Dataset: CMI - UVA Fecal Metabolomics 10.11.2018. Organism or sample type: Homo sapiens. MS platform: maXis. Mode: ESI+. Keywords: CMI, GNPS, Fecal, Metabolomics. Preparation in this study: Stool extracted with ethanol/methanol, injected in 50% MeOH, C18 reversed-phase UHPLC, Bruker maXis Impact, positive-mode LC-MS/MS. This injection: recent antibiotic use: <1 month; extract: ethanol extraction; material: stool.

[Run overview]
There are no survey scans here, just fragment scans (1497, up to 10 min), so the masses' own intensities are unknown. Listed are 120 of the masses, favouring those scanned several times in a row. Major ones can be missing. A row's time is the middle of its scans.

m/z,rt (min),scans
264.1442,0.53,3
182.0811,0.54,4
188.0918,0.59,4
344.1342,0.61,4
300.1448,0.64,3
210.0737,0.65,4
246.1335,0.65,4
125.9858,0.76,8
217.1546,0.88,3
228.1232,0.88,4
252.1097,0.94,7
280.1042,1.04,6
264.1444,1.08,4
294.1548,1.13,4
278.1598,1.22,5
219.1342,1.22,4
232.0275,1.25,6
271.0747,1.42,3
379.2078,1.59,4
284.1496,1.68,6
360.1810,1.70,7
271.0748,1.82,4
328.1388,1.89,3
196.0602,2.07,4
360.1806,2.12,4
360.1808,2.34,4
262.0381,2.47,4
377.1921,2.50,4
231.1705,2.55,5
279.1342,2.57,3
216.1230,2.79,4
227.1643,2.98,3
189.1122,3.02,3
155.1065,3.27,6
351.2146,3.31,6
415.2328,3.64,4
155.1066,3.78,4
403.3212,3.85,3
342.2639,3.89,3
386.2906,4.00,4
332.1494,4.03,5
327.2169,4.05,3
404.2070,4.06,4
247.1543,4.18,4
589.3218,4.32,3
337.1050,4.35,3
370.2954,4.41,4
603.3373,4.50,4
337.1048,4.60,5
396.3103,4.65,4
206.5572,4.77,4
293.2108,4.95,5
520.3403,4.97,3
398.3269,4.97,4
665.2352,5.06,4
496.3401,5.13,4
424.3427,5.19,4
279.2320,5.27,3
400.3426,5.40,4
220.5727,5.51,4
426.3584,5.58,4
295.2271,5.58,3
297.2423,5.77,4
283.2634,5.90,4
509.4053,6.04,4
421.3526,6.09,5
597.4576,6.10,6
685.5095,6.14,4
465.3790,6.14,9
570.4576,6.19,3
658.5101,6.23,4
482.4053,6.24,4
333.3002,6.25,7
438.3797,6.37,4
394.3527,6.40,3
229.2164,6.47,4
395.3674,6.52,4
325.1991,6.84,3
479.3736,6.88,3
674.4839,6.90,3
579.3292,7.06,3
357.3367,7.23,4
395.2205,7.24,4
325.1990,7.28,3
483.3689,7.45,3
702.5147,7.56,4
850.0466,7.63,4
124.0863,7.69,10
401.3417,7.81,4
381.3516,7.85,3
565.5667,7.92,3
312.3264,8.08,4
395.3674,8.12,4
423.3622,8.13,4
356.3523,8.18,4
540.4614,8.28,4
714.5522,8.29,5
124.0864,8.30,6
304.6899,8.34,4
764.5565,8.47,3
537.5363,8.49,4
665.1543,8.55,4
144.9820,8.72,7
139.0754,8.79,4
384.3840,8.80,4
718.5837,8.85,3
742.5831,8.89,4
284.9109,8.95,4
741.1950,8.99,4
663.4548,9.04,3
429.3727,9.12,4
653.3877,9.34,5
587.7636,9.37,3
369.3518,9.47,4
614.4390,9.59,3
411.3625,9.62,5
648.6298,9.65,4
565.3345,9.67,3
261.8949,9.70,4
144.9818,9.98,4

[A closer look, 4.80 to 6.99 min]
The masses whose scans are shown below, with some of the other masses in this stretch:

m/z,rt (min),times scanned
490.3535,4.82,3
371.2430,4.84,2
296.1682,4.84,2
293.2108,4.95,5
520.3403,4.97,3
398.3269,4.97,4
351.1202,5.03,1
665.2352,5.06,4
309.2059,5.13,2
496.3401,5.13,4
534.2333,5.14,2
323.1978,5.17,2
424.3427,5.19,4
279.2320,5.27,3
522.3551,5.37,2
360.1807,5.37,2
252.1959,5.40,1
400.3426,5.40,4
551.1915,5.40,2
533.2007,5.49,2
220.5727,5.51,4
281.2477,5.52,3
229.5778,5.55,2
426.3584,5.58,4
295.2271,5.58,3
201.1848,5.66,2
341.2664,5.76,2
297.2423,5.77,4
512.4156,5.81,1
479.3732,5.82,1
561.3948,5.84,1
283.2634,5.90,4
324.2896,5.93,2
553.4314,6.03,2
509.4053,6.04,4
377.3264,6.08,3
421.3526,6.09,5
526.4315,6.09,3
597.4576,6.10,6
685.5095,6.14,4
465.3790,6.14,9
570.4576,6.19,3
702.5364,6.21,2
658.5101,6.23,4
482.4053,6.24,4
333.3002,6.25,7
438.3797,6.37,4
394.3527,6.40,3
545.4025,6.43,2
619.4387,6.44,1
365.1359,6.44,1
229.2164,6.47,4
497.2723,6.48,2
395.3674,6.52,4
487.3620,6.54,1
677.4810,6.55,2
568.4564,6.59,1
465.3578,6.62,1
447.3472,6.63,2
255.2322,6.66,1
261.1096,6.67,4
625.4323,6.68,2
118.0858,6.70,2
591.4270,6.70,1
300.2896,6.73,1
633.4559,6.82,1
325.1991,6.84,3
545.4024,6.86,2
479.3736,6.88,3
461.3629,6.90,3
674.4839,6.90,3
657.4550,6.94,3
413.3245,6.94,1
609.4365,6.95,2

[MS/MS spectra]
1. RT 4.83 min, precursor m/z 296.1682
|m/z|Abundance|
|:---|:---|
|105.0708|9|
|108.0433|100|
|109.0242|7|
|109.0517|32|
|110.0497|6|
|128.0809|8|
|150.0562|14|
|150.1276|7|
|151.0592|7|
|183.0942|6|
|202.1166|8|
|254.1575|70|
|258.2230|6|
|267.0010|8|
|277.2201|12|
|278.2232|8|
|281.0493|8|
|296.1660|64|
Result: Neutral losses: C2H2O to 254.1575. By mass alone: 150.1276 C10H16N+. No confident formula. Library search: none.

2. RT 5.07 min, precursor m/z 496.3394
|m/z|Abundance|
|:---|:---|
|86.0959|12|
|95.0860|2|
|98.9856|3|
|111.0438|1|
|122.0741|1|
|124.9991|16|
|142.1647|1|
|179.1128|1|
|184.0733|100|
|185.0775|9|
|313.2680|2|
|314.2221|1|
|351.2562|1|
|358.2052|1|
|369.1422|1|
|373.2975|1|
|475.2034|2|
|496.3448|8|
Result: Ion formula C24H51NO7P+; adduct and structure open. Likely class: Glycerophospholipids.
Assigned peaks: 86.0959 C5H12N+; 124.9991 C2H6O4P+; 184.0733 C5H15NO4P+; 496.3448 C24H51NO7P+ precursor

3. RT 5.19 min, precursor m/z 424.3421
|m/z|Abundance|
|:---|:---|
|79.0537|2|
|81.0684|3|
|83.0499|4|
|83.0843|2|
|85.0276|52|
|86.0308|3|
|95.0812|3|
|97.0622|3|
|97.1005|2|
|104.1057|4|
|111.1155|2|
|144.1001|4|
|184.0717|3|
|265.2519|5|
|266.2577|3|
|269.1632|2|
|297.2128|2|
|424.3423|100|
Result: Ion formula C25H46NO4+; adduct and structure open. Likely class: Fatty Acyls.
Assigned peaks: 83.0499 C5H7O+; 85.0276 C4H5O2+; 97.1005 C7H13+; 265.2519 C18H33O+; 424.3423 C25H46NO4+ precursor

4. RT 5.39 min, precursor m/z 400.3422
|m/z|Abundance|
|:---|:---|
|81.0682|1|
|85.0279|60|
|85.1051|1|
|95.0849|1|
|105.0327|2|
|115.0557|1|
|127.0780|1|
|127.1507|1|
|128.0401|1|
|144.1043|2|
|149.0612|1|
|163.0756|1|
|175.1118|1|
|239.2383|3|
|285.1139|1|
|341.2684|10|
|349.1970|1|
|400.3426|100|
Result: Ion formula C23H46NO4+; adduct and structure open. Likely class: Fatty Acyls.
Assigned peaks: 85.0279 C4H5O2+; 341.2684 C20H37O4+ (loss of C3H9N); 400.3426 C23H46NO4+ precursor

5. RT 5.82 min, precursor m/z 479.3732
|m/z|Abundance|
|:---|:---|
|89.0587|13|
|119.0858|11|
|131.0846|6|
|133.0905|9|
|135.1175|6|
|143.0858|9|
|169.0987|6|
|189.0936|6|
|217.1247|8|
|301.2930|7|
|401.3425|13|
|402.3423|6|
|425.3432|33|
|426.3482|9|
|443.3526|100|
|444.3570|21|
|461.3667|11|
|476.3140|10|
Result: Likely formula C29H50O5 ([M+H]+, ion C29H51O5+). Likely class: Steroids and steroid derivatives. A better scan would help confirm this.
Assigned peaks: 119.0858 C9H11+; 131.0846 C10H11+; 135.1175 C10H15+; 143.0858 C11H11+; 443.3526 C29H47O3+ (loss of 2 H2O)

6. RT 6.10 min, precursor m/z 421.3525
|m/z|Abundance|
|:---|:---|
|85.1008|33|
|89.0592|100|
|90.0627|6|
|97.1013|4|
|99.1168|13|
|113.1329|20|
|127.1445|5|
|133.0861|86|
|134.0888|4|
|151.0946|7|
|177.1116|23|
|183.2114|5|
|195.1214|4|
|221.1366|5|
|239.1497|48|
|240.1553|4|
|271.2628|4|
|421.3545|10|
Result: Likely formula C23H48O6 ([M+H]+, ion C23H49O6+). Likely class: Organooxygen compounds.
Assigned peaks: 85.1008 C6H13+; 99.1168 C7H15+; 113.1329 C8H17+; 183.2114 C13H27+; 239.1497 C10H23O6+; 421.3545 C23H49O6+ precursor
Ranked candidates for C23H48O6 [M+H]+: 2-[2-[2-[2-(2-tridecoxyethoxy)ethoxy]ethoxy]ethoxy]ethanol, CCCCCCCCCCCCCOCCOCCOCCOCCOCCO: 0.46; CC(C)CC(C)CC(C)CC(C)COCCOCCOCCOCCOCCO: 0.04; CC(C)CC(C)CCCC(C)CCOCCOCCOCCOCCOCCO: 0.03; other: 0.47

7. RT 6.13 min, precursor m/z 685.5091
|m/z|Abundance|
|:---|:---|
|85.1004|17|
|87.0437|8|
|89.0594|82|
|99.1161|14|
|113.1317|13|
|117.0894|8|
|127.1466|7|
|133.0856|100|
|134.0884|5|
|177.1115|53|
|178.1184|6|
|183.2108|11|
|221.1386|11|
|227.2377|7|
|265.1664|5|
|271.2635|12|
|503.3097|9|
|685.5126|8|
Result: Tentatively CCCCCCCCCCCCCOCCOCCOCCOCCOCCOCCOCCOCCOCCOCCOCCO or a related isomer (C35H72O12, [M+H]+). Likely class: Organooxygen compounds.
Assigned peaks: 85.1004 C6H13+; 87.0437 C4H7O2+; 89.0594 C4H9O2+; 99.1161 C7H15+; 113.1317 C8H17+; 133.0856 C6H13O3+; 177.1115 C8H17O4+; 183.2108 C13H27+; 221.1386 C10H21O5+; 227.2377 C15H31O+; 271.2635 C17H35O2+; 685.5126 C35H73O12+ precursor
Ranked candidates for C35H72O12 [M+H]+: CCCCCCCCCCCCCOCCOCCOCCOCCOCCOCCOCCOCCOCCOCCOCCO: 0.37; CC(C)CCCCCCCCCCOCCOCCOCCOCCOCCOCCOCCOCCOCCOCCOCCO: 0.04; other: 0.59

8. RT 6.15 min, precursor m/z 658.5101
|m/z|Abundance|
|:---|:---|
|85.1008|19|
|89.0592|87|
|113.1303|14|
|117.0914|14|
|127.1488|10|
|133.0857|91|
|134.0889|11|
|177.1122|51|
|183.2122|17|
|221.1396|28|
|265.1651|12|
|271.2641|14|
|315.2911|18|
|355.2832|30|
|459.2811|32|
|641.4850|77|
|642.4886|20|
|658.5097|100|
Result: Ion formula C33H72NO11+; adduct and structure open. Likely class: Organooxygen compounds.
Assigned peaks: 85.1008 C6H13+; 89.0592 C4H9O2+; 117.0914 C6H13O2+; 127.1488 C9H19+; 133.0857 C6H13O3+; 177.1122 C8H17O4+; 265.1651 C12H25O6+; 315.2911 C22H37N+•; 355.2832 C21H39O4+; 459.2811 C20H43O11+; 641.4850 C33H69O11+ (loss of NH3); 658.5097 C33H72NO11+ precursor

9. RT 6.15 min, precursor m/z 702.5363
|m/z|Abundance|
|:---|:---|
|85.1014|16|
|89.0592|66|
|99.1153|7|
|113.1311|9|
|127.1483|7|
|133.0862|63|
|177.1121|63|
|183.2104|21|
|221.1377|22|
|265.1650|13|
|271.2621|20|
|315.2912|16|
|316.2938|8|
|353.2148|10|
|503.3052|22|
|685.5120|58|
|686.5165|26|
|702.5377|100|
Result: Comes out with scan 7, and the two masses fit one molecule, C35H72O12, as [M+H]+ there and [M+NH4]+ here. The ion is then C35H76NO12+.
Assigned peaks: 85.1014 C6H13+; 89.0592 C4H9O2+; 127.1483 C9H19+; 133.0862 C6H13O3+; 177.1121 C8H17O4+; 183.2104 C13H27+; 221.1377 C10H21O5+; 265.1650 C12H25O6+; 271.2621 C17H35O2+; 315.2912 C22H37N+•; 503.3052 C22H47O12+; 702.5377 C35H76NO12+ precursor

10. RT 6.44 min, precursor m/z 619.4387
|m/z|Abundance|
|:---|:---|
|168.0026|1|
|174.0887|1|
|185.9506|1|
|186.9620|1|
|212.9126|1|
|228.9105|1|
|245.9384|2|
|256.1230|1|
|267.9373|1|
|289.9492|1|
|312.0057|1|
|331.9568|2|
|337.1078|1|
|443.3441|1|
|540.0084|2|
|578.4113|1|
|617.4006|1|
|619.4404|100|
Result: Best ion formula, uncertain: C31H64NaO10+. Another ion of the same compound would help confirm this.

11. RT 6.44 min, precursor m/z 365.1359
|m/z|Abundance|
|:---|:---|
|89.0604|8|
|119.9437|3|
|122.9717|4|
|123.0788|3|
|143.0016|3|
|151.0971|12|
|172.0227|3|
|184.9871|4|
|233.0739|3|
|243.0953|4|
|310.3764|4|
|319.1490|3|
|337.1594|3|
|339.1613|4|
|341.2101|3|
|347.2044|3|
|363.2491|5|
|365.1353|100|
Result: Best ion formula, uncertain: C20H22NaO5+. A better scan would help confirm this.

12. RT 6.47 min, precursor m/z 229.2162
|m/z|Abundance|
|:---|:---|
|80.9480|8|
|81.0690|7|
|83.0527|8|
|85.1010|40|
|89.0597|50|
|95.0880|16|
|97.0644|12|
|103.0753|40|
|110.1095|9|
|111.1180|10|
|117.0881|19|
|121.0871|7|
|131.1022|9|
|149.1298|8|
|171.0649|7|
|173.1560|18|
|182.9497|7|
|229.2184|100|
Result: By mass alone: 103.0753 C5H11O2+, 89.0597 C4H9O2+, 85.1010 C6H13+. Often a marker: 89.0597 (polyethylene glycol unit); isomers are possible. Ranked ion formulas (unconfirmed): C14H29O2+, score 0.35. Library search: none.

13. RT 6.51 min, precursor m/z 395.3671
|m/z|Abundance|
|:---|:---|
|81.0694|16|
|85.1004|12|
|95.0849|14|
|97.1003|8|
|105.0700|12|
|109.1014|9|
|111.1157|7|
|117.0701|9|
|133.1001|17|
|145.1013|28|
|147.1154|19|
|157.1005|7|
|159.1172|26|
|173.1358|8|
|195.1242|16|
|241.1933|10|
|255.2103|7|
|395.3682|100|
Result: Best ion formula, uncertain: C29H47+. Likely class: Steroids and steroid derivatives.
Assigned peaks: 81.0694 C6H9+; 85.1004 C6H13+; 95.0849 C7H11+; 97.1003 C7H13+; 105.0700 C8H9+; 109.1014 C8H13+; 111.1157 C8H15+; 117.0701 C9H9+; 133.1001 C10H13+; 145.1013 C11H13+; 157.1005 C12H13+; 159.1172 C12H15+; 255.2103 C19H27+; 395.3682 C29H47+ precursor
Ranked candidates: Ikshusterol, CCC(CCC(C)C1CCC2C3C(O)C=C4CC(O)CCC4(C)C3CCC12C)C(C)C as [M+H-2H2O]+: 0.19; Stigmast-4-ene-3,6-diol, CCC(CCC(C)C1CCC2C3CC(O)C4=CC(O)CCC4(C)C3CCC12C)C(C)C as [M+H-2H2O]+: 0.04; CCC(CCC(C)C1CCC2C3C=CC4=CC=CCC4(C)C3CCC12C)C(C)C as [M+H]+: 0.04; other: 0.73

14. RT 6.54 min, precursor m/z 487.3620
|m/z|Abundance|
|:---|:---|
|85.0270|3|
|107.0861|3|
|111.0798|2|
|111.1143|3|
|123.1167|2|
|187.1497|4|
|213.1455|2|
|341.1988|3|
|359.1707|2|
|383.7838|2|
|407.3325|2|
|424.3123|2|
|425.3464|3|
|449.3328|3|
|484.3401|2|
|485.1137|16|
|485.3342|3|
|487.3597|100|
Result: By mass alone: 123.1167 C9H15+. No confident formula. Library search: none.

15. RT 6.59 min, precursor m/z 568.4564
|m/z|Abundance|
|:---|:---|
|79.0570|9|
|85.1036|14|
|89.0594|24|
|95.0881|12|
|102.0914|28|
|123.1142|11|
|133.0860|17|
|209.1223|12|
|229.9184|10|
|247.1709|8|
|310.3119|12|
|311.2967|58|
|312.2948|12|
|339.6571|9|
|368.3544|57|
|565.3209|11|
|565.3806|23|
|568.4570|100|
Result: Best ion formula, uncertain: C33H62NO6+. The call may need more than this one scan.

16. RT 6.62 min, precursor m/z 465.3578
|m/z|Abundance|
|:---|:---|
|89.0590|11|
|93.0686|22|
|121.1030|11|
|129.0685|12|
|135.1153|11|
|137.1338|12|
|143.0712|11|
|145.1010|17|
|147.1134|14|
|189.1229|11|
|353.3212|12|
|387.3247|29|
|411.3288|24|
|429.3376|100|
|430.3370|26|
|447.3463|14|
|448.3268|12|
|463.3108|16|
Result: Ion formula C28H49O5+; adduct and structure open.

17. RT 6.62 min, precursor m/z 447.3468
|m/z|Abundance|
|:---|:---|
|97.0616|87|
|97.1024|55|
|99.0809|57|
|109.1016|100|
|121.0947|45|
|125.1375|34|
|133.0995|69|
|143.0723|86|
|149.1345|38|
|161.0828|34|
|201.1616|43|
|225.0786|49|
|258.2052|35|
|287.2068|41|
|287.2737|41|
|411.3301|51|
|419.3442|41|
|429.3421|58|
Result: Ion formula C28H47O4+; adduct and structure open. Much of the strong signal is not assigned to this ion.

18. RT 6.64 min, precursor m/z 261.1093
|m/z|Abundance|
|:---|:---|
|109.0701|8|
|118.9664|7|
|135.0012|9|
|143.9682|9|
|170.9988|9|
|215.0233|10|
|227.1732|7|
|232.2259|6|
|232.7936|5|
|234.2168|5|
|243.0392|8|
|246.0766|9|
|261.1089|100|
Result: Best ion formula, uncertain: C13H18NaO4+. A better scan would help confirm this.

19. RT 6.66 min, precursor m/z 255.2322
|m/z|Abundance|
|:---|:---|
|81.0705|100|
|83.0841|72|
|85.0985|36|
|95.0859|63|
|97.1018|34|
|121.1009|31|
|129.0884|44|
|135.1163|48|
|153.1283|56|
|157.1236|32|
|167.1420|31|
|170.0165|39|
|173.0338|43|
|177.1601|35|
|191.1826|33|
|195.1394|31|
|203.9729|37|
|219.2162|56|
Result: Ion formula C16H31O2+; adduct and structure open. Much of the strong signal is not assigned to this ion.

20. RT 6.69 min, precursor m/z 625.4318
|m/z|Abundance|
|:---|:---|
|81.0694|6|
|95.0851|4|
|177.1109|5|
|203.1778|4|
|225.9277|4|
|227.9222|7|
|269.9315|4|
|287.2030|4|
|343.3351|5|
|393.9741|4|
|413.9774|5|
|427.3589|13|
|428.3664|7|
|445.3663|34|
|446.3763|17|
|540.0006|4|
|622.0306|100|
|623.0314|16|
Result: Best ion formula, uncertain: C35H61O9+. Much of the strong signal is not assigned to this ion.

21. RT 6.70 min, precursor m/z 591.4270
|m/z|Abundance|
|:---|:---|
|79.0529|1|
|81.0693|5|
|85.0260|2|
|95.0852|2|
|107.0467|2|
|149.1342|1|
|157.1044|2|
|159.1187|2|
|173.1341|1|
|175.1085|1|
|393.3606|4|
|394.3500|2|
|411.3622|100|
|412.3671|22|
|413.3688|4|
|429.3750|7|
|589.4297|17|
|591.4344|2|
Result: Likely formula C35H58O7 ([M+H]+, ion C35H59O7+).
Assigned peaks: 81.0693 C6H9+; 411.3622 C29H47O+
Ranked candidates for C35H58O7 [M+H]+: CCC(CCC(C)C1CCC2C3C(=O)C=C4CC(OC5OC(CO)C(O)C(O)C5O)CCC4(C)C3CCC12C)C(C)C: 0.47; other: 0.53

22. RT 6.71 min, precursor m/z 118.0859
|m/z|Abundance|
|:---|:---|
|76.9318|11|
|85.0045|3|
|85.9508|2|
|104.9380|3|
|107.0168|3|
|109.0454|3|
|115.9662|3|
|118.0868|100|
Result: Ion formula C5H12NO2+; adduct and structure open. A better scan would help confirm this.

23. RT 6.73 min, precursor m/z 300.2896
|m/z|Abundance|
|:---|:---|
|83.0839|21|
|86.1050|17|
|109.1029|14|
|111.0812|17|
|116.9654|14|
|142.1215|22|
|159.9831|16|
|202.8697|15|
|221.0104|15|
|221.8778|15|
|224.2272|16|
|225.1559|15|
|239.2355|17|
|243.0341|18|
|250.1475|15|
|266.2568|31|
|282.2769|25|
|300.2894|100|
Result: Ion formula C18H38NO2+; adduct and structure open. Much of the strong signal is not assigned to this ion.

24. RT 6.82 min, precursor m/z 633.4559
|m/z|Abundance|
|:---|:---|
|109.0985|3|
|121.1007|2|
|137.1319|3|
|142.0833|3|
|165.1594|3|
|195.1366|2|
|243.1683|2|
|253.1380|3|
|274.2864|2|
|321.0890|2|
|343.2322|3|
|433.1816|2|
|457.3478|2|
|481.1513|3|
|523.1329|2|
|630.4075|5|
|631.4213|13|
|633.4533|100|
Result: By mass alone: 137.1319 C10H17+, 121.1007 C9H13+. No confident formula. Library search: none.

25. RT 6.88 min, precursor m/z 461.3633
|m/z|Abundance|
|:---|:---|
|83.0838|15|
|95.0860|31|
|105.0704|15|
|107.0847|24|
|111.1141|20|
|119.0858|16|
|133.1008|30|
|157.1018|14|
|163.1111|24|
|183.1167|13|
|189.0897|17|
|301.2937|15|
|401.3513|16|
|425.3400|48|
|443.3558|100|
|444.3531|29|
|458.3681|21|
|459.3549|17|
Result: Best ion formula, uncertain: C29H49O4+.

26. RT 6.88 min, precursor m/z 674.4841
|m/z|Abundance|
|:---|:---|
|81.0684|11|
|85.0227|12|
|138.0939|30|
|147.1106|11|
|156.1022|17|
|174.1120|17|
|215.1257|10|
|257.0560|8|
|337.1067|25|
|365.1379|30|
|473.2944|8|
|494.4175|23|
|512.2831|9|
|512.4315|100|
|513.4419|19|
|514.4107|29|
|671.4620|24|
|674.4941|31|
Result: Tentatively the lipid HexCer 30:2;O4 (C36H67NO10, [M+H]+).

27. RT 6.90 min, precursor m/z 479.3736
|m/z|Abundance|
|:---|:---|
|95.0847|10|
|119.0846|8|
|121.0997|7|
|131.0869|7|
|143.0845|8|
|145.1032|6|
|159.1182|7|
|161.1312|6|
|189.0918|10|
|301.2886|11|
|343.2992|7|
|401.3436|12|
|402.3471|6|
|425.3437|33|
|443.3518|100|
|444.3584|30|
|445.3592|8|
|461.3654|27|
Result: Ion formula C29H51O5+; adduct and structure open. A better scan would help confirm this.
Assigned peaks: 95.0847 C7H11+; 119.0846 C9H11+; 143.0845 C11H11+; 189.0918 C12H13O2+; 301.2886 C22H37+; 343.2992 C24H39O+; 443.3518 C29H47O3+ (loss of 2 H2O); 444.3584 C29H48O3+•

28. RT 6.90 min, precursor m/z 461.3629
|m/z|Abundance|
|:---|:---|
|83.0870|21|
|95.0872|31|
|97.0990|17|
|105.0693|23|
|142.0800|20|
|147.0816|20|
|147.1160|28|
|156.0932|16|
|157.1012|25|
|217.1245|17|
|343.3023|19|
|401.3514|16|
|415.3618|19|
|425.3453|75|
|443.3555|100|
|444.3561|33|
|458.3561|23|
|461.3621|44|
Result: Best ion formula, uncertain: C29H49O4+.

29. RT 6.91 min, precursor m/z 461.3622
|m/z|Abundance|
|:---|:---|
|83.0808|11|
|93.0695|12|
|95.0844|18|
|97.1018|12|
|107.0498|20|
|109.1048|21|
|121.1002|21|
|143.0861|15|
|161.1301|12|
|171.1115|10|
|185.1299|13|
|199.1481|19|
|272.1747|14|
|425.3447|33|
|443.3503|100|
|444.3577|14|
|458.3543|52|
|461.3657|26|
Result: Ion formula C29H49O4+; adduct and structure open.
Assigned peaks: 93.0695 C7H9+; 97.1018 C7H13+; 107.0498 C7H7O+; 121.1002 C9H13+; 143.0861 C11H11+; 199.1481 C15H19+; 443.3503 C29H47O3+ (loss of H2O); 444.3577 C29H48O3+•

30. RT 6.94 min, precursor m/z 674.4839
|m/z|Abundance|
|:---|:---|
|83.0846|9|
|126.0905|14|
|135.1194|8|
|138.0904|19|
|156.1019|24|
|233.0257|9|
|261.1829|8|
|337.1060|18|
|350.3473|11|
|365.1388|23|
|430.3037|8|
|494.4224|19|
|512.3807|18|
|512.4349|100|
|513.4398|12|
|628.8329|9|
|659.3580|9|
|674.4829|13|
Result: Best ion formula, uncertain: C36H68NO10+.

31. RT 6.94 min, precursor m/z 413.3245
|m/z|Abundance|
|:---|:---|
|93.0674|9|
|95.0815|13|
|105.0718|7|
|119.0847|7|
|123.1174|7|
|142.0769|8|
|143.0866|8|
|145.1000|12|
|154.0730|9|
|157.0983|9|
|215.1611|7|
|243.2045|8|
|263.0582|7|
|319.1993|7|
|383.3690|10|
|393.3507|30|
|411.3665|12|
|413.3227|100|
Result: No confident formula. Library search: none.

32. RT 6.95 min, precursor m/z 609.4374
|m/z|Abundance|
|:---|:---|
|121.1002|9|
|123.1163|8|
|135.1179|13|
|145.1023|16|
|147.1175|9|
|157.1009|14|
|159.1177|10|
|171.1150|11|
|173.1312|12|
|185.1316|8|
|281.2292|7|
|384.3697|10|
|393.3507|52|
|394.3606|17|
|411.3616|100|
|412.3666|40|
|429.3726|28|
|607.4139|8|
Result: Best ion formula, uncertain: C35H61O8+. A better scan would help confirm this.

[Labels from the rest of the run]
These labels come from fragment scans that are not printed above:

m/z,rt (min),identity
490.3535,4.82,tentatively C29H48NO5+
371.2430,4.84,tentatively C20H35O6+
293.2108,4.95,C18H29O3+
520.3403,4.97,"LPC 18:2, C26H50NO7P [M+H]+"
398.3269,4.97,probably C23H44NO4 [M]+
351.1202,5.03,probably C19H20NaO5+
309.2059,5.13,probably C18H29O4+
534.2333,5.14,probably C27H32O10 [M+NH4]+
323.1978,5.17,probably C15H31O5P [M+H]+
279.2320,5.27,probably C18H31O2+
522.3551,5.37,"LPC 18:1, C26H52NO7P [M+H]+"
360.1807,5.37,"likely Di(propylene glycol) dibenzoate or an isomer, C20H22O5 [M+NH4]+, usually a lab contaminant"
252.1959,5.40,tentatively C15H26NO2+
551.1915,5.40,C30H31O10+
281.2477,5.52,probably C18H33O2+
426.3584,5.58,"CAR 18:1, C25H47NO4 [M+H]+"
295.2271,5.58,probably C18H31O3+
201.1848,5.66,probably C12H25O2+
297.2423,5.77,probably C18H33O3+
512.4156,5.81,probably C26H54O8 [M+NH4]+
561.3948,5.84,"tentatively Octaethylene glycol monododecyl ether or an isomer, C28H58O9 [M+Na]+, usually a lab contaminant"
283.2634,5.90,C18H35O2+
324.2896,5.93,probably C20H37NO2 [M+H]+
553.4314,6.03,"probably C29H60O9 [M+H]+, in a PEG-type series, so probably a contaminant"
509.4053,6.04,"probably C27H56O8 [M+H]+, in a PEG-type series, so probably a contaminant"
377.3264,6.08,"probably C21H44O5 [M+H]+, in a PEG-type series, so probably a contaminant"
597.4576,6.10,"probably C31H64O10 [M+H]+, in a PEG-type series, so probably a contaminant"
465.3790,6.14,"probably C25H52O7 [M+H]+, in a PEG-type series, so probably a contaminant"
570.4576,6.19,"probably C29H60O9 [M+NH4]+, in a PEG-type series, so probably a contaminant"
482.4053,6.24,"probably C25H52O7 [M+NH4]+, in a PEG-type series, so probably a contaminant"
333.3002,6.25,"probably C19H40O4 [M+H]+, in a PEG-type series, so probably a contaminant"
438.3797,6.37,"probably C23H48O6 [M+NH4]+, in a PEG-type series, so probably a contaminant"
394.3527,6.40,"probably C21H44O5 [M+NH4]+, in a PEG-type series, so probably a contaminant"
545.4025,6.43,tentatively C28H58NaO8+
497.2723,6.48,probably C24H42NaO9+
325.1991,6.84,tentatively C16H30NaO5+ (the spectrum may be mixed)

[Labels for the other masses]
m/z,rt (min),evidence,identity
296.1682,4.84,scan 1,unknown
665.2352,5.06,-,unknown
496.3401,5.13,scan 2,C24H51NO7P+
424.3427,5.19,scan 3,C25H46NO4+
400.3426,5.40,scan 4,C23H46NO4+
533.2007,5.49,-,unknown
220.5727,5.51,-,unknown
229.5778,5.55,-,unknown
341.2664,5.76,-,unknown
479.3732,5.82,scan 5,probably C29H50O5 [M+H]+
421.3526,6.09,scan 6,"probably C23H48O6 [M+H]+, in a PEG-type series, so probably a contaminant"
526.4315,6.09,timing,"probably [M+NH4]+ of the molecule that gives 509.4053 (C27H56O8), in a PEG-type series, so probably a contaminant"
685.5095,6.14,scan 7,"tentatively CCCCCCCCCCCCCOCCOCCOCCOCCOCCOCCOCCOCCOCCOCCOCCO or an isomer, C35H72O12 [M+H]+, usually a lab contaminant"
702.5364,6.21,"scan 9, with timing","probably [M+NH4]+ of the molecule that gives 685.5095 (C35H72O12), usually a lab contaminant"
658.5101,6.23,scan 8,C33H72NO11+
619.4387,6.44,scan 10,tentatively C31H64NaO10+
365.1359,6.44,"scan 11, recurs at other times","tentatively C20H22NaO5+ (perhaps background, or a peak's tail)"
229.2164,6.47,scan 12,unknown
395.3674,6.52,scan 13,tentatively C29H47+
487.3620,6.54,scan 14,unknown
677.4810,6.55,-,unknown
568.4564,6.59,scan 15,tentatively C33H62NO6+
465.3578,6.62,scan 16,probably C28H49O5+
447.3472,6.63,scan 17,probably C28H47O4+ (the spectrum may be mixed)
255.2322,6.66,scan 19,probably C16H31O2+ (the spectrum may be mixed)
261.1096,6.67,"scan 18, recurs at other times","tentatively C13H18NaO4+ (perhaps background, or a peak's tail)"
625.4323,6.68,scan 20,tentatively C35H61O9+ (the spectrum may be mixed)
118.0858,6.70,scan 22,probably C5H12NO2+
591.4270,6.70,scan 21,probably C35H58O7 [M+H]+
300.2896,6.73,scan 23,probably C18H38NO2+ (the spectrum may be mixed)
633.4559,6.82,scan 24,unknown
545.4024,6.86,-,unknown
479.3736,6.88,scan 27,probably C29H51O5+
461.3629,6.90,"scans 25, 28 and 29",tentatively C29H49O4+
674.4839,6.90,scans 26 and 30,"tentatively HexCer 30:2;O4, C36H67NO10 [M+H]+"
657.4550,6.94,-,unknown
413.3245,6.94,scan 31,unknown
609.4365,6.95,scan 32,tentatively C35H61O8+

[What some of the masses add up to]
- At 6.04 min, 2 masses probably come from one molecule, C27H56O8, in a PEG-type series, so probably a contaminant: 509.4053 [M+H]+ and 526.4315 [M+NH4]+.
- At 6.14 min, 2 masses probably come from one molecule, tentatively CCCCCCCCCCCCCOCCOCCOCCOCCOCCOCCOCCOCCOCCOCCOCCO or an isomer (C35H72O12), usually a lab contaminant: 685.5095 [M+H]+ and 702.5364 [M+NH4]+.